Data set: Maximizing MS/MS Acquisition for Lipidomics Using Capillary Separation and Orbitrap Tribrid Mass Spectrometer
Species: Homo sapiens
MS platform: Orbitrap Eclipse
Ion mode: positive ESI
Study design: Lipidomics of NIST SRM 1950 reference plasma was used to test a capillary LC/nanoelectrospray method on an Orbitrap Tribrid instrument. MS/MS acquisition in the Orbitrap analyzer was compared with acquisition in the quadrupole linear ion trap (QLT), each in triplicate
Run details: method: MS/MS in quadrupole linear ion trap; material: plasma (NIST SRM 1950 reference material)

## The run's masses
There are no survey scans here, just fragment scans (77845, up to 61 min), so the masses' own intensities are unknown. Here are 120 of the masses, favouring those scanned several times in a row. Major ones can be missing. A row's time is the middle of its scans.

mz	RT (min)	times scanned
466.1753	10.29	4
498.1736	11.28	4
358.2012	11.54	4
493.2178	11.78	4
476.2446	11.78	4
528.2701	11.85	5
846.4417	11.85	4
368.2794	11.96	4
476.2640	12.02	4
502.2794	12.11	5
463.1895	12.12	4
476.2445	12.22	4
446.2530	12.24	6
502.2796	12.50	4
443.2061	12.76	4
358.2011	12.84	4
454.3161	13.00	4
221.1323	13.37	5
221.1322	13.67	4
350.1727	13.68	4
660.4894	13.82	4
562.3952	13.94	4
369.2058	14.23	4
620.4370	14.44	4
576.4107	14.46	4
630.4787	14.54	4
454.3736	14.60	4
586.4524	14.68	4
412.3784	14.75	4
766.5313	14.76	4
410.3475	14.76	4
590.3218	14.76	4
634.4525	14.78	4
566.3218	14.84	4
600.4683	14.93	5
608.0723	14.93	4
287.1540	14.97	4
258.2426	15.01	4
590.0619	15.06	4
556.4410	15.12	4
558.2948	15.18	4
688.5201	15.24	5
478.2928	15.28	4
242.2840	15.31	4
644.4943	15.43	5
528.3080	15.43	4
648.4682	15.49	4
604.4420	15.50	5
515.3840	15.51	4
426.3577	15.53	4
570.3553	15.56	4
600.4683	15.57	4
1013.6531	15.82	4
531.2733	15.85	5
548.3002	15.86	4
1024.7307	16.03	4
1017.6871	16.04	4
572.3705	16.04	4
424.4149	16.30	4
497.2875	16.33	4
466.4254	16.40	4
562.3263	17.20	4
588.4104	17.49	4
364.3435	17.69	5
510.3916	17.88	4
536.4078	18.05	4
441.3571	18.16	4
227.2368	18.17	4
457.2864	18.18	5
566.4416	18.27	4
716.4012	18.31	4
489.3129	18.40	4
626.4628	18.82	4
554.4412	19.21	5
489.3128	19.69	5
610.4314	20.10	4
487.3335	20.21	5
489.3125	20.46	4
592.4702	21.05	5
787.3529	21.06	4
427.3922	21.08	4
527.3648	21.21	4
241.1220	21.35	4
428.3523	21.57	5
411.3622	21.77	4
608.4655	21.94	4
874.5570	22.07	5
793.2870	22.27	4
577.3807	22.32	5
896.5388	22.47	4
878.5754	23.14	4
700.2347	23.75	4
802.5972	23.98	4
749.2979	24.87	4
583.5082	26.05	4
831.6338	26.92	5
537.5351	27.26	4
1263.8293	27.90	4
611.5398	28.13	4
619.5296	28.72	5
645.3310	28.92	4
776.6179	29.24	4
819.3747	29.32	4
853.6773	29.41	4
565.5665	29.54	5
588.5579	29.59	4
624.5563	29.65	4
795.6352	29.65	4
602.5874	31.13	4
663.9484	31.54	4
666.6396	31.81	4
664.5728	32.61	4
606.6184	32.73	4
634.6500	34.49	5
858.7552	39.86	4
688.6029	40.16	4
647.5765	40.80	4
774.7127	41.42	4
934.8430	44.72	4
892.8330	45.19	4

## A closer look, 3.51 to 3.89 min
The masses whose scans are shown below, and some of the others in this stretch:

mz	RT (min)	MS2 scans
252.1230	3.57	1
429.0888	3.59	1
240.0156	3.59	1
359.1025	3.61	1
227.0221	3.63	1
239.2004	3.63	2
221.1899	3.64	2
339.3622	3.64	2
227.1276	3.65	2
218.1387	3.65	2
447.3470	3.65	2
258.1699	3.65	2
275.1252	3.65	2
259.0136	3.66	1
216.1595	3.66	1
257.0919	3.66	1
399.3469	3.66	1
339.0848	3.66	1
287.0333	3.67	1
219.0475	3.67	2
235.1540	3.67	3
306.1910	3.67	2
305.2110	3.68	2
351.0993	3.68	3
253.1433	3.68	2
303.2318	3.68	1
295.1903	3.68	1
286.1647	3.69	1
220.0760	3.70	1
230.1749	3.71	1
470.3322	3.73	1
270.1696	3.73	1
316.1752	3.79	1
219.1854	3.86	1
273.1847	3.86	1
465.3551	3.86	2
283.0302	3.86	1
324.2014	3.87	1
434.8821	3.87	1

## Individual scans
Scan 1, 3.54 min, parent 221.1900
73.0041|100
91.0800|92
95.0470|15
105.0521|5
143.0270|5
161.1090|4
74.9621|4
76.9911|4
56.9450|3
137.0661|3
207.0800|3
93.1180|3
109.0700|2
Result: Tentative composition C15H25O+. This scan alone may not settle the call. Much of the strong signal is not assigned to this ion.

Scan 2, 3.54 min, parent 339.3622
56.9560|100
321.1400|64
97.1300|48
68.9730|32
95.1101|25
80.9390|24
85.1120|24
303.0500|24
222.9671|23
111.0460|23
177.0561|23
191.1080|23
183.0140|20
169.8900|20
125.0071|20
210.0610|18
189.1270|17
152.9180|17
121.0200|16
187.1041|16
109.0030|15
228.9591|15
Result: Unknown.

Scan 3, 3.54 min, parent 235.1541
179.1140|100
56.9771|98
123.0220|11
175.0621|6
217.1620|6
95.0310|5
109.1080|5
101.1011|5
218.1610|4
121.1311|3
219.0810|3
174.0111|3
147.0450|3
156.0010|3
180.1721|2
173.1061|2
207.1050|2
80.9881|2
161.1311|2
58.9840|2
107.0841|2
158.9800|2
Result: Ion formula C11H23O5+; adduct and structure open. This scan alone may not settle the call.

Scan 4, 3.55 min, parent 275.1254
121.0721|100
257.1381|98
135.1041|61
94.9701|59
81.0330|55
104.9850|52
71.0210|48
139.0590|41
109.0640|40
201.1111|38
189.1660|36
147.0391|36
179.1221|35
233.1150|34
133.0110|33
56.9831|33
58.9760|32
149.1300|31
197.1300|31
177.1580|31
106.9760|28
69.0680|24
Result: Precursor loses C2H2O to 233.1150.

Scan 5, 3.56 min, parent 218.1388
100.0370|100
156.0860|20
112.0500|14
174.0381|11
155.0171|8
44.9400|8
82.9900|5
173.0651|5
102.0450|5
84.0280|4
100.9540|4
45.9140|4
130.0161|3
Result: Tentative composition C10H20NO4+. Much of the strong signal is not assigned to this ion.

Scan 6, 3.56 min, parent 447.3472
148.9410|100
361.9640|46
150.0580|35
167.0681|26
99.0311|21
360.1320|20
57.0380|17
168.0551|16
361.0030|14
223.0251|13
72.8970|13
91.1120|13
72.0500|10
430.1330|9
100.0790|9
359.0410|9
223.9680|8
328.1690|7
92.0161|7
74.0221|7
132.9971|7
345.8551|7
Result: Tentative composition C28H47O4+. This scan alone may not settle the call. Much of the strong signal is not assigned to this ion.

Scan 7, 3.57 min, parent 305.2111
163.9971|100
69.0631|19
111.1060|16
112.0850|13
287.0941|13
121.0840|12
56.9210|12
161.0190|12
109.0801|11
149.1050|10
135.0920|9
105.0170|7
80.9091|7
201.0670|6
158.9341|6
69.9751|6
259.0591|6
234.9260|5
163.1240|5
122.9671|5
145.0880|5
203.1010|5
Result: Tentative composition C19H29O3+. This scan alone may not settle the call. Much of the strong signal is not assigned to this ion.

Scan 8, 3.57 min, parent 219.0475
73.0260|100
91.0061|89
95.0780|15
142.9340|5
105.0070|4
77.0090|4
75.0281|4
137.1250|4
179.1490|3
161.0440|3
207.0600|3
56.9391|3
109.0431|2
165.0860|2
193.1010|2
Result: Tentative composition C12H11O2S+. Another ion of the same compound would help confirm this. Much of the strong signal is not assigned to this ion.

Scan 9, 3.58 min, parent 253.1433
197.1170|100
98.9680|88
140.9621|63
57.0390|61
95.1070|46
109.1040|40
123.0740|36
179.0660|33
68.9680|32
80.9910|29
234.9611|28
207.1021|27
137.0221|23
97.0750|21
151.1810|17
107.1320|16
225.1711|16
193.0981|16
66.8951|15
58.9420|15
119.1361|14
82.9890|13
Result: Tentative composition C14H21O4+. Much of the strong signal is not assigned to this ion.

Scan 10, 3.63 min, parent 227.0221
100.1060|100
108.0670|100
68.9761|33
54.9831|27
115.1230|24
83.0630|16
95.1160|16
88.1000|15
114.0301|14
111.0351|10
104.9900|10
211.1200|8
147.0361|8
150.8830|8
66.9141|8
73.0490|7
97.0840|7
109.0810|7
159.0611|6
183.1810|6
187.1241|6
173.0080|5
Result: Unknown.

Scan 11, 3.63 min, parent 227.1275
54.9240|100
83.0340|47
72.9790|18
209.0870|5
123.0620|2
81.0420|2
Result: Ion formula C12H19O4+; adduct and structure open. This scan alone may not settle the call. Much of the strong signal is not assigned to this ion.

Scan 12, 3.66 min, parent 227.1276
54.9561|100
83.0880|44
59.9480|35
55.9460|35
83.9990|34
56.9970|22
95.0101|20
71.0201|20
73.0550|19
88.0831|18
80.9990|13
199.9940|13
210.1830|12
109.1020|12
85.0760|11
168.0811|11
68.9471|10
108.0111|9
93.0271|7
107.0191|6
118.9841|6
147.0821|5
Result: Ion formula C12H19O4+; adduct and structure open. This scan alone may not settle the call. Much of the strong signal is not assigned to this ion.

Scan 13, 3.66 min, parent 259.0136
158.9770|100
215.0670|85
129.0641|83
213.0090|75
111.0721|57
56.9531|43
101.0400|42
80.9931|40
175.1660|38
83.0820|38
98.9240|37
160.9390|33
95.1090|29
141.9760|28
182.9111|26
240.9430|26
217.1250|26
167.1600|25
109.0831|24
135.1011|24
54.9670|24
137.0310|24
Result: Unknown.

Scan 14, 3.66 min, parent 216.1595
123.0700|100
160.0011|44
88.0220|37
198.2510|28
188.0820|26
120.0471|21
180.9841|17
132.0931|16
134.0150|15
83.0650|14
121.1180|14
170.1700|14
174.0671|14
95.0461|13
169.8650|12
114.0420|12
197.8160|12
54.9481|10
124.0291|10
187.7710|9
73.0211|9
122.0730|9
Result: Tentative composition C11H22NO3+. Much of the strong signal is not assigned to this ion.

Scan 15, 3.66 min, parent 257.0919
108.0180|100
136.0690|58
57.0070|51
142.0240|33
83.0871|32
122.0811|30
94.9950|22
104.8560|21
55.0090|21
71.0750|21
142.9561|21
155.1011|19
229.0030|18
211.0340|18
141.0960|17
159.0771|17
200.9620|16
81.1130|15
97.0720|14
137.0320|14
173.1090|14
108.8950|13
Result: Unknown.

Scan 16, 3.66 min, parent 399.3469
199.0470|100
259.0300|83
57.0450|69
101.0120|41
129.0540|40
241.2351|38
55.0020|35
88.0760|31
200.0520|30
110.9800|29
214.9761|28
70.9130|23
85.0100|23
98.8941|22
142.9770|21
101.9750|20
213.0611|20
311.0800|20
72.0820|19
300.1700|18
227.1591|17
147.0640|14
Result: Unassigned.

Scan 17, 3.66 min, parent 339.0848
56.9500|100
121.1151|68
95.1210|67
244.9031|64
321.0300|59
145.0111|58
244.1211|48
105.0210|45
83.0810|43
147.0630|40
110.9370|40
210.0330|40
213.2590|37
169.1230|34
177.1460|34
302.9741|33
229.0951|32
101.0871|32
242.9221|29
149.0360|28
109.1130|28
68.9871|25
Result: No annotation.

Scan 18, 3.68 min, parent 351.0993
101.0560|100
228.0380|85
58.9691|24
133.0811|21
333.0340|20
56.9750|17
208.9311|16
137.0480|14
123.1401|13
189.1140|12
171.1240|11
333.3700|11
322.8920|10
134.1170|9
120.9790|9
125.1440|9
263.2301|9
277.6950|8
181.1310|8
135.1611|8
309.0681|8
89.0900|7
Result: No confident match or formula.

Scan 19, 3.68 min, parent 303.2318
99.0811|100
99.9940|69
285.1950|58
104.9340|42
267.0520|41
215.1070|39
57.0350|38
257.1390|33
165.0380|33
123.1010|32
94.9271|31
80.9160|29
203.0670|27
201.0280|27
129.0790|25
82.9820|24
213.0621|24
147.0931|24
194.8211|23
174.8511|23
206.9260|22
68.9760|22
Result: Tentative composition C20H31O2+.

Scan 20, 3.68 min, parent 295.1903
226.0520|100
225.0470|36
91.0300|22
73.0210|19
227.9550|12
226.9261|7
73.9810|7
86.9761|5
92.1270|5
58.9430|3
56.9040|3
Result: Likely siloxane background ion. This scan alone may not settle the call.

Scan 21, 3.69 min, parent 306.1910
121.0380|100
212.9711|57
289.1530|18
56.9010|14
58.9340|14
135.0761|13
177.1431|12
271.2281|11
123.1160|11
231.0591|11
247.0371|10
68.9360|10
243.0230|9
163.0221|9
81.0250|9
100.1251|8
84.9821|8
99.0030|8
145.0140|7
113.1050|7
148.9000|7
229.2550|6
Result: Unassigned.

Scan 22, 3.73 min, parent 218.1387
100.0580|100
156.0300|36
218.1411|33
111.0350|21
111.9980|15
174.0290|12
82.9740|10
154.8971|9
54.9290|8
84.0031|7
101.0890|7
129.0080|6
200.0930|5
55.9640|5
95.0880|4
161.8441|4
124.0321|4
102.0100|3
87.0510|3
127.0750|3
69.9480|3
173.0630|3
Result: Tentative composition C10H20NO4+. Much of the strong signal is not assigned to this ion.

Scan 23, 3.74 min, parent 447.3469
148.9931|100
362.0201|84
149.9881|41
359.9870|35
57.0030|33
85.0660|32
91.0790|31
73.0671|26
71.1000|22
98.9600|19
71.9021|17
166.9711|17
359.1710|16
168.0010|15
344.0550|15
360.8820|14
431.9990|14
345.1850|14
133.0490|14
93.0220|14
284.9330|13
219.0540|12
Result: Tentative composition C28H47O4+. Much of the strong signal is not assigned to this ion.

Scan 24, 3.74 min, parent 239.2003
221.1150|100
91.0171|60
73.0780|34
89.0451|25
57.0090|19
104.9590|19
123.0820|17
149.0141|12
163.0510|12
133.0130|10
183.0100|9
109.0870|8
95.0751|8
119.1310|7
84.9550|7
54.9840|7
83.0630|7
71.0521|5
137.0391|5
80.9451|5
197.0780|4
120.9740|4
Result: Tentative composition C15H27O2+.

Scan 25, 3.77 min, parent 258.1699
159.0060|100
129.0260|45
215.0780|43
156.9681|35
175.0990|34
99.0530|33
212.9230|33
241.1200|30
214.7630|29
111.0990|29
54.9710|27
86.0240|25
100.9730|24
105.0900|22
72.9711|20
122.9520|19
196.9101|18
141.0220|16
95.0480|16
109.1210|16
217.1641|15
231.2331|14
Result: Unknown.

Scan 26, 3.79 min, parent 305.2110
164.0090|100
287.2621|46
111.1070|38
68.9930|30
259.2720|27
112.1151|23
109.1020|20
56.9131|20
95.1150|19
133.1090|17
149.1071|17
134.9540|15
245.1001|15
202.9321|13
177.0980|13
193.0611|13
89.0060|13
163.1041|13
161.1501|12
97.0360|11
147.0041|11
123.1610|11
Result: Tentative composition C19H29O3+. This scan alone may not settle the call. Much of the strong signal is not assigned to this ion.

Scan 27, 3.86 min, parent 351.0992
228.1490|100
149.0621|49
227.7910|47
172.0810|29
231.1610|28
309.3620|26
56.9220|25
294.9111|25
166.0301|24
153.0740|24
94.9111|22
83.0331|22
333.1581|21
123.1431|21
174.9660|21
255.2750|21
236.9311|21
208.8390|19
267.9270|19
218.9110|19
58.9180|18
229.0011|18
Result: Unknown.

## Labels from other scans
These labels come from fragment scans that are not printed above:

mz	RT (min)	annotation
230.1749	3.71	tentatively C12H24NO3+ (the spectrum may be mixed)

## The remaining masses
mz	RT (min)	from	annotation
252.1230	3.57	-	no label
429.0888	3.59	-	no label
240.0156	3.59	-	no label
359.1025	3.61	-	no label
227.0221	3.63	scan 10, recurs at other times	no label (perhaps background, or a peak's tail)
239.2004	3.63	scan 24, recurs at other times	tentatively C15H27O2+ (perhaps background, or a peak's tail)
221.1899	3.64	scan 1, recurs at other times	tentatively C15H25O+ (the spectrum may be mixed) (perhaps background, or a peak's tail)
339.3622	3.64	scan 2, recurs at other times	no label (perhaps background, or a peak's tail)
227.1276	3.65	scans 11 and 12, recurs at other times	probably C12H19O4+ (the spectrum may be mixed) (perhaps background, or a peak's tail)
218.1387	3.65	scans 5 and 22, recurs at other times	tentatively C10H20NO4+ (the spectrum may be mixed) (perhaps background, or a peak's tail)
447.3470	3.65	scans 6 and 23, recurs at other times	tentatively C28H47O4+ (the spectrum may be mixed) (perhaps background, or a peak's tail)
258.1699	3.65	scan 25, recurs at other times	no label (perhaps background, or a peak's tail)
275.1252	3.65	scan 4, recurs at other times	no label (perhaps background, or a peak's tail)
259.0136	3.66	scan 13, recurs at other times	no label (perhaps background, or a peak's tail)
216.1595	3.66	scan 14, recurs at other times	tentatively C11H22NO3+ (the spectrum may be mixed) (perhaps background, or a peak's tail)
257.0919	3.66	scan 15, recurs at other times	no label (perhaps background, or a peak's tail)
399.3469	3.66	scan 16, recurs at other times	no label (perhaps background, or a peak's tail)
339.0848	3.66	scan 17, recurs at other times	no label (perhaps background, or a peak's tail)
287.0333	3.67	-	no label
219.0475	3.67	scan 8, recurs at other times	tentatively C12H11O2S+ (the spectrum may be mixed) (perhaps background, or a peak's tail)
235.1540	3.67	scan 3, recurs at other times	probably C11H23O5+ (perhaps background, or a peak's tail)
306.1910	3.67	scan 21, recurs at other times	no label (perhaps background, or a peak's tail)
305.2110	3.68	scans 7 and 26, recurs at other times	tentatively C19H29O3+ (the spectrum may be mixed) (perhaps background, or a peak's tail)
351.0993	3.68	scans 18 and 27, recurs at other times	no label (perhaps background, or a peak's tail)
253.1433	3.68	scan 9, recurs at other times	tentatively C14H21O4+ (the spectrum may be mixed) (perhaps background, or a peak's tail)
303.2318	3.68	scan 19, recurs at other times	tentatively C20H31O2+ (perhaps background, or a peak's tail)
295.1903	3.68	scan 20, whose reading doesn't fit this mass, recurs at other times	no label (perhaps background, or a peak's tail)
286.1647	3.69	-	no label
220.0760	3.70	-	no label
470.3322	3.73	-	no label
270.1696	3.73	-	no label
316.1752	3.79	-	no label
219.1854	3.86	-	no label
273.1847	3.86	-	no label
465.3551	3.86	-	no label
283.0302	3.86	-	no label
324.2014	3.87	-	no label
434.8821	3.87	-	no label